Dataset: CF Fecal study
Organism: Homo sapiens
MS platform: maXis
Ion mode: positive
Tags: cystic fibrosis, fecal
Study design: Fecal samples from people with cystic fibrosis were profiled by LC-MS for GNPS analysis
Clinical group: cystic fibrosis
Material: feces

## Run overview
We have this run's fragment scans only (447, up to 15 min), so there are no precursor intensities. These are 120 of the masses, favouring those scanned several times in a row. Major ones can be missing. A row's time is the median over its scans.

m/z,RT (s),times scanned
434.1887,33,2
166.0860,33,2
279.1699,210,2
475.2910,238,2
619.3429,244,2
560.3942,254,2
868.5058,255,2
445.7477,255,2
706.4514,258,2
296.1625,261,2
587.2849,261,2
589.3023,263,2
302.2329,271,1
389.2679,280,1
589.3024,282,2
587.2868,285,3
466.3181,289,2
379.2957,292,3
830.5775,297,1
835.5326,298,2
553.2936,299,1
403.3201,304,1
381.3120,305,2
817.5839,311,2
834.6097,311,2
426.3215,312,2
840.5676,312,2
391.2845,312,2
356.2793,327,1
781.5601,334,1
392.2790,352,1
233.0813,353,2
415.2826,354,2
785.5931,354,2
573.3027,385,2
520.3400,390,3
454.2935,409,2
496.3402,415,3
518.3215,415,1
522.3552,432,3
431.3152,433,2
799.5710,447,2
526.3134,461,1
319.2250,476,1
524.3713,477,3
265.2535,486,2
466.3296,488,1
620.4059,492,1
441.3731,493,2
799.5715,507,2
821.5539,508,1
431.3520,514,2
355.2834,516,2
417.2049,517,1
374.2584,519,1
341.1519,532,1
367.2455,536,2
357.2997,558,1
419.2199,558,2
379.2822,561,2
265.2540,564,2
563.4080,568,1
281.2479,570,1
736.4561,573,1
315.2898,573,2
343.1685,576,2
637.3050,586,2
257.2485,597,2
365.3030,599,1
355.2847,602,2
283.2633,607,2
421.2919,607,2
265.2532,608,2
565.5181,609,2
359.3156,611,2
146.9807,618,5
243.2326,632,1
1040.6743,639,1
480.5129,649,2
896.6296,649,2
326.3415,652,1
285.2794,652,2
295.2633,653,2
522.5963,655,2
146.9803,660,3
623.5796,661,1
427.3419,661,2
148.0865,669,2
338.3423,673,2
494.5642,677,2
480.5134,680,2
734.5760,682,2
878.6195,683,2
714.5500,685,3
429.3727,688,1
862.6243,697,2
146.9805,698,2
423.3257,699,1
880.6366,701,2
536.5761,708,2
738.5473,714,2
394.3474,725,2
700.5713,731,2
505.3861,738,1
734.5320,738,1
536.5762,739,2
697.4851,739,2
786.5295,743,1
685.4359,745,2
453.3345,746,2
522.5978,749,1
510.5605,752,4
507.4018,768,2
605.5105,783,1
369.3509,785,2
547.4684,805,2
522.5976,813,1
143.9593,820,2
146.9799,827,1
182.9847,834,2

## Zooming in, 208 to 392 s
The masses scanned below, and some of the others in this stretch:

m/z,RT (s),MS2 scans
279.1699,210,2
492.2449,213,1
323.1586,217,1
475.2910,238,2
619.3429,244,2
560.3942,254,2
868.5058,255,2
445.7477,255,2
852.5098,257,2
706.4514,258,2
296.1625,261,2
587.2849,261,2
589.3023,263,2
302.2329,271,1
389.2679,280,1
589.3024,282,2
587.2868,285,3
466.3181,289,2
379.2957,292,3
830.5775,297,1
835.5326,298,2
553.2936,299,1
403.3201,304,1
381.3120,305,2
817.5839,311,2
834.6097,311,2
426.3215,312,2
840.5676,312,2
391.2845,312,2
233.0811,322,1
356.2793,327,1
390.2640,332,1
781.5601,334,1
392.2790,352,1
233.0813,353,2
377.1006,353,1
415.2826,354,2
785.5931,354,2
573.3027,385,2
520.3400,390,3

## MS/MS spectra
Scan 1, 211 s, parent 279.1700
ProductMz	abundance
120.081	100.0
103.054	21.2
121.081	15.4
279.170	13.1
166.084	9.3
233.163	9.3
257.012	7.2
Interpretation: Tentatively 2-[[(2S)-2-amino-3-phenylpropanoyl]amino]hexanoic acid, CCCCC(NC(=O)C(N)Cc1ccccc1)C(=O)O or a related isomer (C15H22N2O3, [M+H]+). Estimated probability 0.52. Likely class: Carboxylic acids and derivatives.
Peak assignments: 103.054: C8H7+ | 120.081: C8H10N+ | 279.170: C15H23N2O3+ (precursor)

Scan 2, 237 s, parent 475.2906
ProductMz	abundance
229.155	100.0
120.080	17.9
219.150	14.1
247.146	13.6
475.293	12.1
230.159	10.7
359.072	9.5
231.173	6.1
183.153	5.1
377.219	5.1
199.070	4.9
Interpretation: C25H39N4O5+; most likely C25H38N4O5 as [M+H]+. No structure assigned. A better scan would help confirm this. Estimated probability 0.88.
Peak assignments: 229.155: C11H21N2O3+ | 231.173: C16H23O+ | 377.219: C19H29N4O4+ loss of C6H10O | 475.293: C25H39N4O5+ (precursor)
Ranked candidates for C25H38N4O5 [M+H]+: 6% CCC(C)C(NC(=O)C1CCCN1C(=O)C(Cc1ccccc1)NC(=O)C(N)C(C)C)C(=O)O (in silico) | 4% CCC(C)C(NC(=O)C1CCCN1C(=O)C(NC(=O)C(N)Cc1ccccc1)C(C)C)C(=O)O (in silico) | 90% not listed

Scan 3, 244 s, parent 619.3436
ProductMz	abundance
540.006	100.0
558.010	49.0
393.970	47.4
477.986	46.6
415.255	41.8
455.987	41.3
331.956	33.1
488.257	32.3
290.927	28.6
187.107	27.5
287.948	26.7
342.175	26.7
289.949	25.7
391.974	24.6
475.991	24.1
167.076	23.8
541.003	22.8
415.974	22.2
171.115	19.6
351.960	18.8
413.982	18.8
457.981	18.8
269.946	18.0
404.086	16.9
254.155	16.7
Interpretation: Ion formula probably C30H47N6O8+. A better scan would help confirm this. Some main peaks are unassigned, so the spectrum may be mixed.

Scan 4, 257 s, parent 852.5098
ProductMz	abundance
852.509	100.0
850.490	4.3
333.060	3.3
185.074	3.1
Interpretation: Ion formula probably C44H71N5NaO10+. Estimated probability 0.51.

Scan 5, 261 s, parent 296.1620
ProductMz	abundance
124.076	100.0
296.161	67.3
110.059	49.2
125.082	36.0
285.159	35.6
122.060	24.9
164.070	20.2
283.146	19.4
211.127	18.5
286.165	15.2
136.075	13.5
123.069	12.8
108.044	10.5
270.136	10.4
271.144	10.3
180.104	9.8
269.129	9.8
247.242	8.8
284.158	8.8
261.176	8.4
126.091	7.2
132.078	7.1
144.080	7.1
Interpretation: Small ions: 126.091 C7H12NO+, 124.076 C7H10NO+, 122.060 C7H8NO+, 108.044 C6H6NO+.

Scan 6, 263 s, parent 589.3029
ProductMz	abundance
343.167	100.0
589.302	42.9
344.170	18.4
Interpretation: [M+H]+ of C33H40N4O6; best candidate, uncertain: C=CC1=C(C)C(CC2=NC(=Cc3[nH]c(CC4NC(=O)C(C)=C4CC)c(C)c3CCC(=O)O)C(CCC(=O)O)=C2C)NC1=O. Estimated probability 0.59.
Peak assignments: 343.167: C22H21N3O+• | 589.302: C33H41N4O6+ (precursor)
Ranked candidates for C33H40N4O6 [M+H]+: 59% C=CC1=C(C)C(CC2=NC(=Cc3[nH]c(CC4NC(=O)C(C)=C4CC)c(C)c3CCC(=O)O)C(CCC(=O)O)=C2C)NC1=O | 41% not listed

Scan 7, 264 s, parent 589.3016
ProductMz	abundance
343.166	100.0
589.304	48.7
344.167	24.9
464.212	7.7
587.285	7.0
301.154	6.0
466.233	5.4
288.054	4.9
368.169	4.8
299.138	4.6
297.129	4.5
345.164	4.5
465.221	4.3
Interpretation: [M+H]+ of C33H40N4O6; best candidate, uncertain: C=CC1=C(C)C(CC2=NC(=Cc3[nH]c(CC4NC(=O)C(C)=C4CC)c(C)c3CCC(=O)O)C(CCC(=O)O)=C2C)NC1=O. Estimated probability 0.57. Likely class: Tetrapyrroles and derivatives.
Peak assignments: 299.138: C17H19N2O3+ | 301.154: C17H21N2O3+ | 343.166: C19H23N2O4+ | 466.233: C26H32N3O5+ | 589.304: C33H41N4O6+ (precursor)
Ranked candidates for C33H40N4O6 [M+H]+: 57% C=CC1=C(C)C(CC2=NC(=Cc3[nH]c(CC4NC(=O)C(C)=C4CC)c(C)c3CCC(=O)O)C(CCC(=O)O)=C2C)NC1=O | 43% not listed

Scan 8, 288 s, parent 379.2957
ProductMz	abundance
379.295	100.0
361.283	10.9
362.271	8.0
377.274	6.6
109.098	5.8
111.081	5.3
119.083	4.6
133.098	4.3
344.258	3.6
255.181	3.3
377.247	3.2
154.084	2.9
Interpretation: Ion formula C22H39N2O3+; adduct and structure open.

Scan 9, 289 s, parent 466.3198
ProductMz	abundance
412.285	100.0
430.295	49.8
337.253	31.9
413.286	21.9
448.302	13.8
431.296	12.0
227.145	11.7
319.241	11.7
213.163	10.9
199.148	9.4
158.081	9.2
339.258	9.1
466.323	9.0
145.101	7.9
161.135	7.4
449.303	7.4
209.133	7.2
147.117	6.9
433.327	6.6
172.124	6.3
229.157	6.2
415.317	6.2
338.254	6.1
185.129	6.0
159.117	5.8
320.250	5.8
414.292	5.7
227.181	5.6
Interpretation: Likely glycocholic acid, CC(CCC(=O)NCC(=O)O)C1CCC2C3C(O)CC4CC(O)CCC4(C)C3CC(O)C12C (C26H43NO6, [M+H]+). Estimated probability 0.89.
Peak assignments: 145.101: C11H13+ | 147.117: C11H15+ | 158.081: C7H12NO3+ from *C(C)CCC(=O)NCC(=O)O | 159.117: C12H15+ | 199.148: C15H19+ | 209.133: C16H17+ | 213.163: C16H21+ | 229.157: C16H21O+ | 319.241: C24H31+ | 337.253: C24H33O+ | 412.285: C26H38NO3+ loss of 3 H2O | 430.295: C26H40NO4+ loss of 2 H2O
Ranked candidates for C26H43NO6 [M+H]+: 89% glycocholic acid, CC(CCC(=O)NCC(=O)O)C1CCC2C3C(O)CC4CC(O)CCC4(C)C3CC(O)C12C | 11% not listed

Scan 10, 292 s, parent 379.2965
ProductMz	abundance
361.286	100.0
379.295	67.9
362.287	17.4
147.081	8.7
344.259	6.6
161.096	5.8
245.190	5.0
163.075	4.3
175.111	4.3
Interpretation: C22H39N2O3+; most likely C22H38N2O3 as [M+H]+. No structure assigned. Estimated probability 0.80.
Peak assignments: 147.081: C10H11O+ | 161.096: C11H13O+ | 163.075: C10H11O2+ | 175.111: C12H15O+ | 245.190: C17H25O+ | 344.259: C22H34NO2+ loss of H2O + NH3 | 361.286: C22H37N2O2+ loss of H2O | 379.295: C22H39N2O3+ (precursor)

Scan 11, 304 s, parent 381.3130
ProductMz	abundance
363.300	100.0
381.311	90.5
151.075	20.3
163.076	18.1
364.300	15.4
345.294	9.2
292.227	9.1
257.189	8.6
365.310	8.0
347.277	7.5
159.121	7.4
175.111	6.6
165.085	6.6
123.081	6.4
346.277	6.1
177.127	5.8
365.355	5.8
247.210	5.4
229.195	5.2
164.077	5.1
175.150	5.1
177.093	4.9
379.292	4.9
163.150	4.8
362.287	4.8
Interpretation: Ion formula probably C22H41N2O3+. A better scan would help confirm this. Estimated probability 0.83.
Peak assignments: 123.081: C8H11O+ | 151.075: C9H11O2+ | 163.076: C10H11O2+ | 175.111: C12H15O+ | 177.127: C12H17O+ | 292.227: C18H30NO2+ loss of C4H11NO | 363.300: C22H39N2O2+ loss of H2O | 381.311: C22H41N2O3+ (precursor)

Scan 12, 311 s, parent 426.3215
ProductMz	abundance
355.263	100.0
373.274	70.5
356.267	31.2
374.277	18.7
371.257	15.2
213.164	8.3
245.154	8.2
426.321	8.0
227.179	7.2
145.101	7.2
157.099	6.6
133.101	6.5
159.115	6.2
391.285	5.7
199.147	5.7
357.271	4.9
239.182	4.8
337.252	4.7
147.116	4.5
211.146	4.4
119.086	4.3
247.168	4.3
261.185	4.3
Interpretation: C24H40O5, seen as [M+NH4]+. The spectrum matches cholic acid, CC(CCC(=O)O)C1CCC2C3C(O)CC4CC(O)CCC4(C)C3CC(O)C12C (MSI level 2). Compound class: Lipids and lipid-like molecules > Steroids and steroid derivatives.
Peak assignments: 119.086: C9H11+ | 133.101: C10H13+ | 145.101: C11H13+ | 199.147: C15H19+ | 213.164: C16H21+ | 227.179: C17H23+ | 337.252: C24H33O+ | 355.263: C24H35O2+ | 373.274: C24H37O3+ loss of 2 H2O + NH3 | 391.285: C24H39O4+ loss of H2O + NH3 | 426.321: C24H44NO5+ (precursor)

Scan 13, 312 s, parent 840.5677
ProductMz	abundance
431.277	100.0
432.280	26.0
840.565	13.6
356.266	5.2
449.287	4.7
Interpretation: Ion formula probably C48H80NaO10+. The selected precursor is its M+1 isotope peak. Estimated probability 0.65.

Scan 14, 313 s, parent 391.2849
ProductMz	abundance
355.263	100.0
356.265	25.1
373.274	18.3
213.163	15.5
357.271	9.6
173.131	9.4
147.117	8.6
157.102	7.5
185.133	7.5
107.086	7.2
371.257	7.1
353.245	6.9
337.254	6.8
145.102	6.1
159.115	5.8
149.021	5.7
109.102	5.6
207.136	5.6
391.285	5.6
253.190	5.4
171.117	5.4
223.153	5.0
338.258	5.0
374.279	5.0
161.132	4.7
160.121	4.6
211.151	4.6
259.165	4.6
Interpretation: Elutes with scan 12, and together they fit one molecule, C24H40O5, as [M+NH4]+ there and [M+H-H2O]+ here. That would make the ion C24H39O4+.
Peak assignments: 107.086: C8H11+ | 109.102: C8H13+ | 145.102: C11H13+ | 147.117: C11H15+ | 161.132: C12H17+ | 171.117: C13H15+ | 213.163: C16H21+ | 337.254: C24H33O+ loss of 3 H2O | 355.263: C24H35O2+ loss of 2 H2O | 373.274: C24H37O3+ loss of H2O | 391.285: C24H39O4+ (precursor)
Ranked candidates: 5% 3beta-Hydroxy-11-oxo-5beta-cholan-24-oic Acid, CC(CCC(=O)O)C1CCC2C3CCC4CC(O)CCC4(C)C3C(=O)CC12C as [M+H]+ | 4% cholic acid, CC(CCC(=O)O)C1CCC2C3C(O)CC4CC(O)CCC4(C)C3CC(O)C12C as [M+H-H2O]+ | 3% 3a,7k-chenodeoxy-cholic-acid, CC(CCC(=O)O)C1CCC2C3C(=O)CC4CC(O)CCC4(C)C3CCC12C as [M+H]+ | 88% not listed

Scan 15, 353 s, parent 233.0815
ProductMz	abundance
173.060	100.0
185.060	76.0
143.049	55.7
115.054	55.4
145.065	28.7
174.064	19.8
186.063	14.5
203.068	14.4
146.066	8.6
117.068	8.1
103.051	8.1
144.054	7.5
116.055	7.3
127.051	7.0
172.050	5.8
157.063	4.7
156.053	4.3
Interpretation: C13H13O4+; most likely C13H12O4 as [M+H]+. No structure assigned. A better scan would help confirm this. Estimated probability 0.71.
Peak assignments: 115.054: C9H7+ | 143.049: C10H7O+ loss of C3H6O3 | 145.065: C10H9O+ loss of C3H4O3 | 173.060: C11H9O2+ loss of C2H4O2 | 185.060: C12H9O2+ loss of CH4O2
Ranked candidates: 7% Samin, OC1OCC2C(c3ccc4c(c3)OCO4)OCC12 as [M+H-H2O]+ | 4% O=C1CC(C=Cc2ccc3c(c2)OCO3)CO1 as [M+H]+ (in silico) | 4% 5-(1,3-benzodioxol-5-yl)-3-methylpenta-2,4-dienoic acid, CC(C=Cc1ccc2c(c1)OCO2)=CC(=O)O as [M+H]+ | 85% not listed

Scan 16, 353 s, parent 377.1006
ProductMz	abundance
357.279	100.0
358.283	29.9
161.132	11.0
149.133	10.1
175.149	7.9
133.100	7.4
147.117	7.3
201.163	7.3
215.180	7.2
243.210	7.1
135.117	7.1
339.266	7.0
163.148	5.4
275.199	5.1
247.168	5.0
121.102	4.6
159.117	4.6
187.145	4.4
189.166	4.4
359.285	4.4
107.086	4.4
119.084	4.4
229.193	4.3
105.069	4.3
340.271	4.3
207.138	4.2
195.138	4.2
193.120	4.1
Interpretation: Small ions: 163.148 C12H19+, 161.132 C12H17+, 149.133 C11H17+, 147.117 C11H15+, 135.117 C10H15+.

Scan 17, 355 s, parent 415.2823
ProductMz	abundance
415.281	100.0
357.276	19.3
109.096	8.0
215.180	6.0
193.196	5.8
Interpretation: C24H40NaO4+; most likely C24H40O4 as [M+Na]+. No structure assigned. Estimated probability 0.77. Likely class: Steroids and steroid derivatives.
Peak assignments: 215.180: C16H23+ | 357.276: C22H38NaO2+ loss of C2H2O2 | 415.281: C24H40NaO4+ (precursor)
Ranked candidates for C24H40O4 [M+Na]+: 29% Deoxycholic acid, CC(CCC(=O)O)C1CCC2C3CCC4CC(O)CCC4(C)C3CC(O)C12C | 8% ChenoDeoxyCholic acid, CC(CCC(=O)O)C1CCC2C3C(O)CC4CC(O)CCC4(C)C3CCC12C | 6% Hyodeoxycholic acid, CC(CCC(=O)O)C1CCC2C3CC(O)C4CC(O)CCC4(C)C3CCC12C | 3% 2beta,3alpha-Dihydroxy-5beta-cholan-24-oic Acid, CC(CCC(=O)O)C1CCC2C3CCC4CC(O)C(O)CC4(C)C3CCC12C | 54% not listed

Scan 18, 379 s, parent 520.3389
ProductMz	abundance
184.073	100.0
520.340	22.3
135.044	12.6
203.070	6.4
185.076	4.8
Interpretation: Likely the lipid LPC 18:2 (C26H50NO7P, [M+H]+). Estimated probability 0.79.
Peak assignments: 135.044: C8H7O2+ | 184.073: C5H15NO4P+ | 203.070: C12H11O3+ | 520.340: C26H51NO7P+ (precursor)

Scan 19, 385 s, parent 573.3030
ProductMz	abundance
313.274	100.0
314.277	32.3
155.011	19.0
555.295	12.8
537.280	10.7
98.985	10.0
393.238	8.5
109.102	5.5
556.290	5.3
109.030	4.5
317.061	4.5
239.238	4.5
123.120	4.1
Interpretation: Likely the lipid LPI 16:0 (C25H49O12P, [M+H]+). Estimated probability 0.87.
Peak assignments: 98.985: H4O4P+ | 109.102: C8H13+ | 313.274: C19H37O3+ | 317.061: C9H18O10P+ | 393.238: C19H38O6P+ | 537.280: C25H46O10P+ loss of 2 H2O | 555.295: C25H48O11P+ loss of H2O

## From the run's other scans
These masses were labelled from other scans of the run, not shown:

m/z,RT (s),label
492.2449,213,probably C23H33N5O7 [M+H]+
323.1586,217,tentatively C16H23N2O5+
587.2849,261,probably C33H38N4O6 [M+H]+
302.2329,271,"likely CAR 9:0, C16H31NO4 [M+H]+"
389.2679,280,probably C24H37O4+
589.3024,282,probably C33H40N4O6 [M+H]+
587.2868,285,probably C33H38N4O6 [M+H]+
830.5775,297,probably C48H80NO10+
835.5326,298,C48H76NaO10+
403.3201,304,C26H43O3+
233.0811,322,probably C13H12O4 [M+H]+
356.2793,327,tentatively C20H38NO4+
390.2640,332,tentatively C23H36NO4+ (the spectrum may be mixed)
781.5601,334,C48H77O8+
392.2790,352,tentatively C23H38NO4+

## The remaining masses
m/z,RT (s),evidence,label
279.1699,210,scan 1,"tentatively 2-[[(2S)-2-amino-3-phenylpropanoyl]amino]hexanoic acid or an isomer, C15H22N2O3 [M+H]+"
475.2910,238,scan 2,probably C25H38N4O5 [M+H]+
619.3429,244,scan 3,tentatively C30H47N6O8+ (the spectrum may be mixed)
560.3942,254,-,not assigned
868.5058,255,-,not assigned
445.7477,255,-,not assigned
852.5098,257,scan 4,tentatively C44H71N5NaO10+
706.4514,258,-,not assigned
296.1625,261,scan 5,not assigned
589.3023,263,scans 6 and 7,"tentatively C=CC1=C(C)C(CC2=NC(=Cc3[nH]c(CC4NC(=O)C(C)=C4CC)c(C)c3CCC(=O)O)C(CCC(=O)O)=C2C)NC1=O, C33H40N4O6 [M+H]+"
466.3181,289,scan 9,"likely glycocholic acid, C26H43NO6 [M+H]+"
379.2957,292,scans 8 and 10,probably C22H38N2O3 [M+H]+
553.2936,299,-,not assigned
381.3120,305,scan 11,tentatively C22H41N2O3+
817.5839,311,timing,probably [2M+H]+ of the molecule that gives 426.3215 (putatively cholic acid)
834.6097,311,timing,probably [2M+NH4]+ of the molecule that gives 426.3215 (putatively cholic acid)
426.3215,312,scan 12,"putatively cholic acid, C24H40O5 [M+NH4]+"
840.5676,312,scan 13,perhaps an isotope peak of C48H80NaO10+
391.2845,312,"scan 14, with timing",probably [M+H-H2O]+ of the molecule that gives 426.3215 (putatively cholic acid)
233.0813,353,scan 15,probably C13H12O4 [M+H]+
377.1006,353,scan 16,not assigned
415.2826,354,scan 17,probably C24H40O4 [M+Na]+
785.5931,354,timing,probably [2M+H]+ of the molecule that gives 415.2826 (C24H40O4)
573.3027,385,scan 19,"likely LPI 16:0, C25H49O12P [M+H]+"
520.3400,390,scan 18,"likely LPC 18:2, C26H50NO7P [M+H]+"

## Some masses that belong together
- At 312 s, 4 masses probably come from one molecule, putatively cholic acid (C24H40O5): 426.3215 [M+NH4]+, 391.2845 [M+H-H2O]+, 817.5839 [2M+H]+ and 834.6097 [2M+NH4]+.
- At 354 s, 2 masses probably come from one molecule, C24H40O4: 415.2826 [M+Na]+ and 785.5931 [2M+H]+.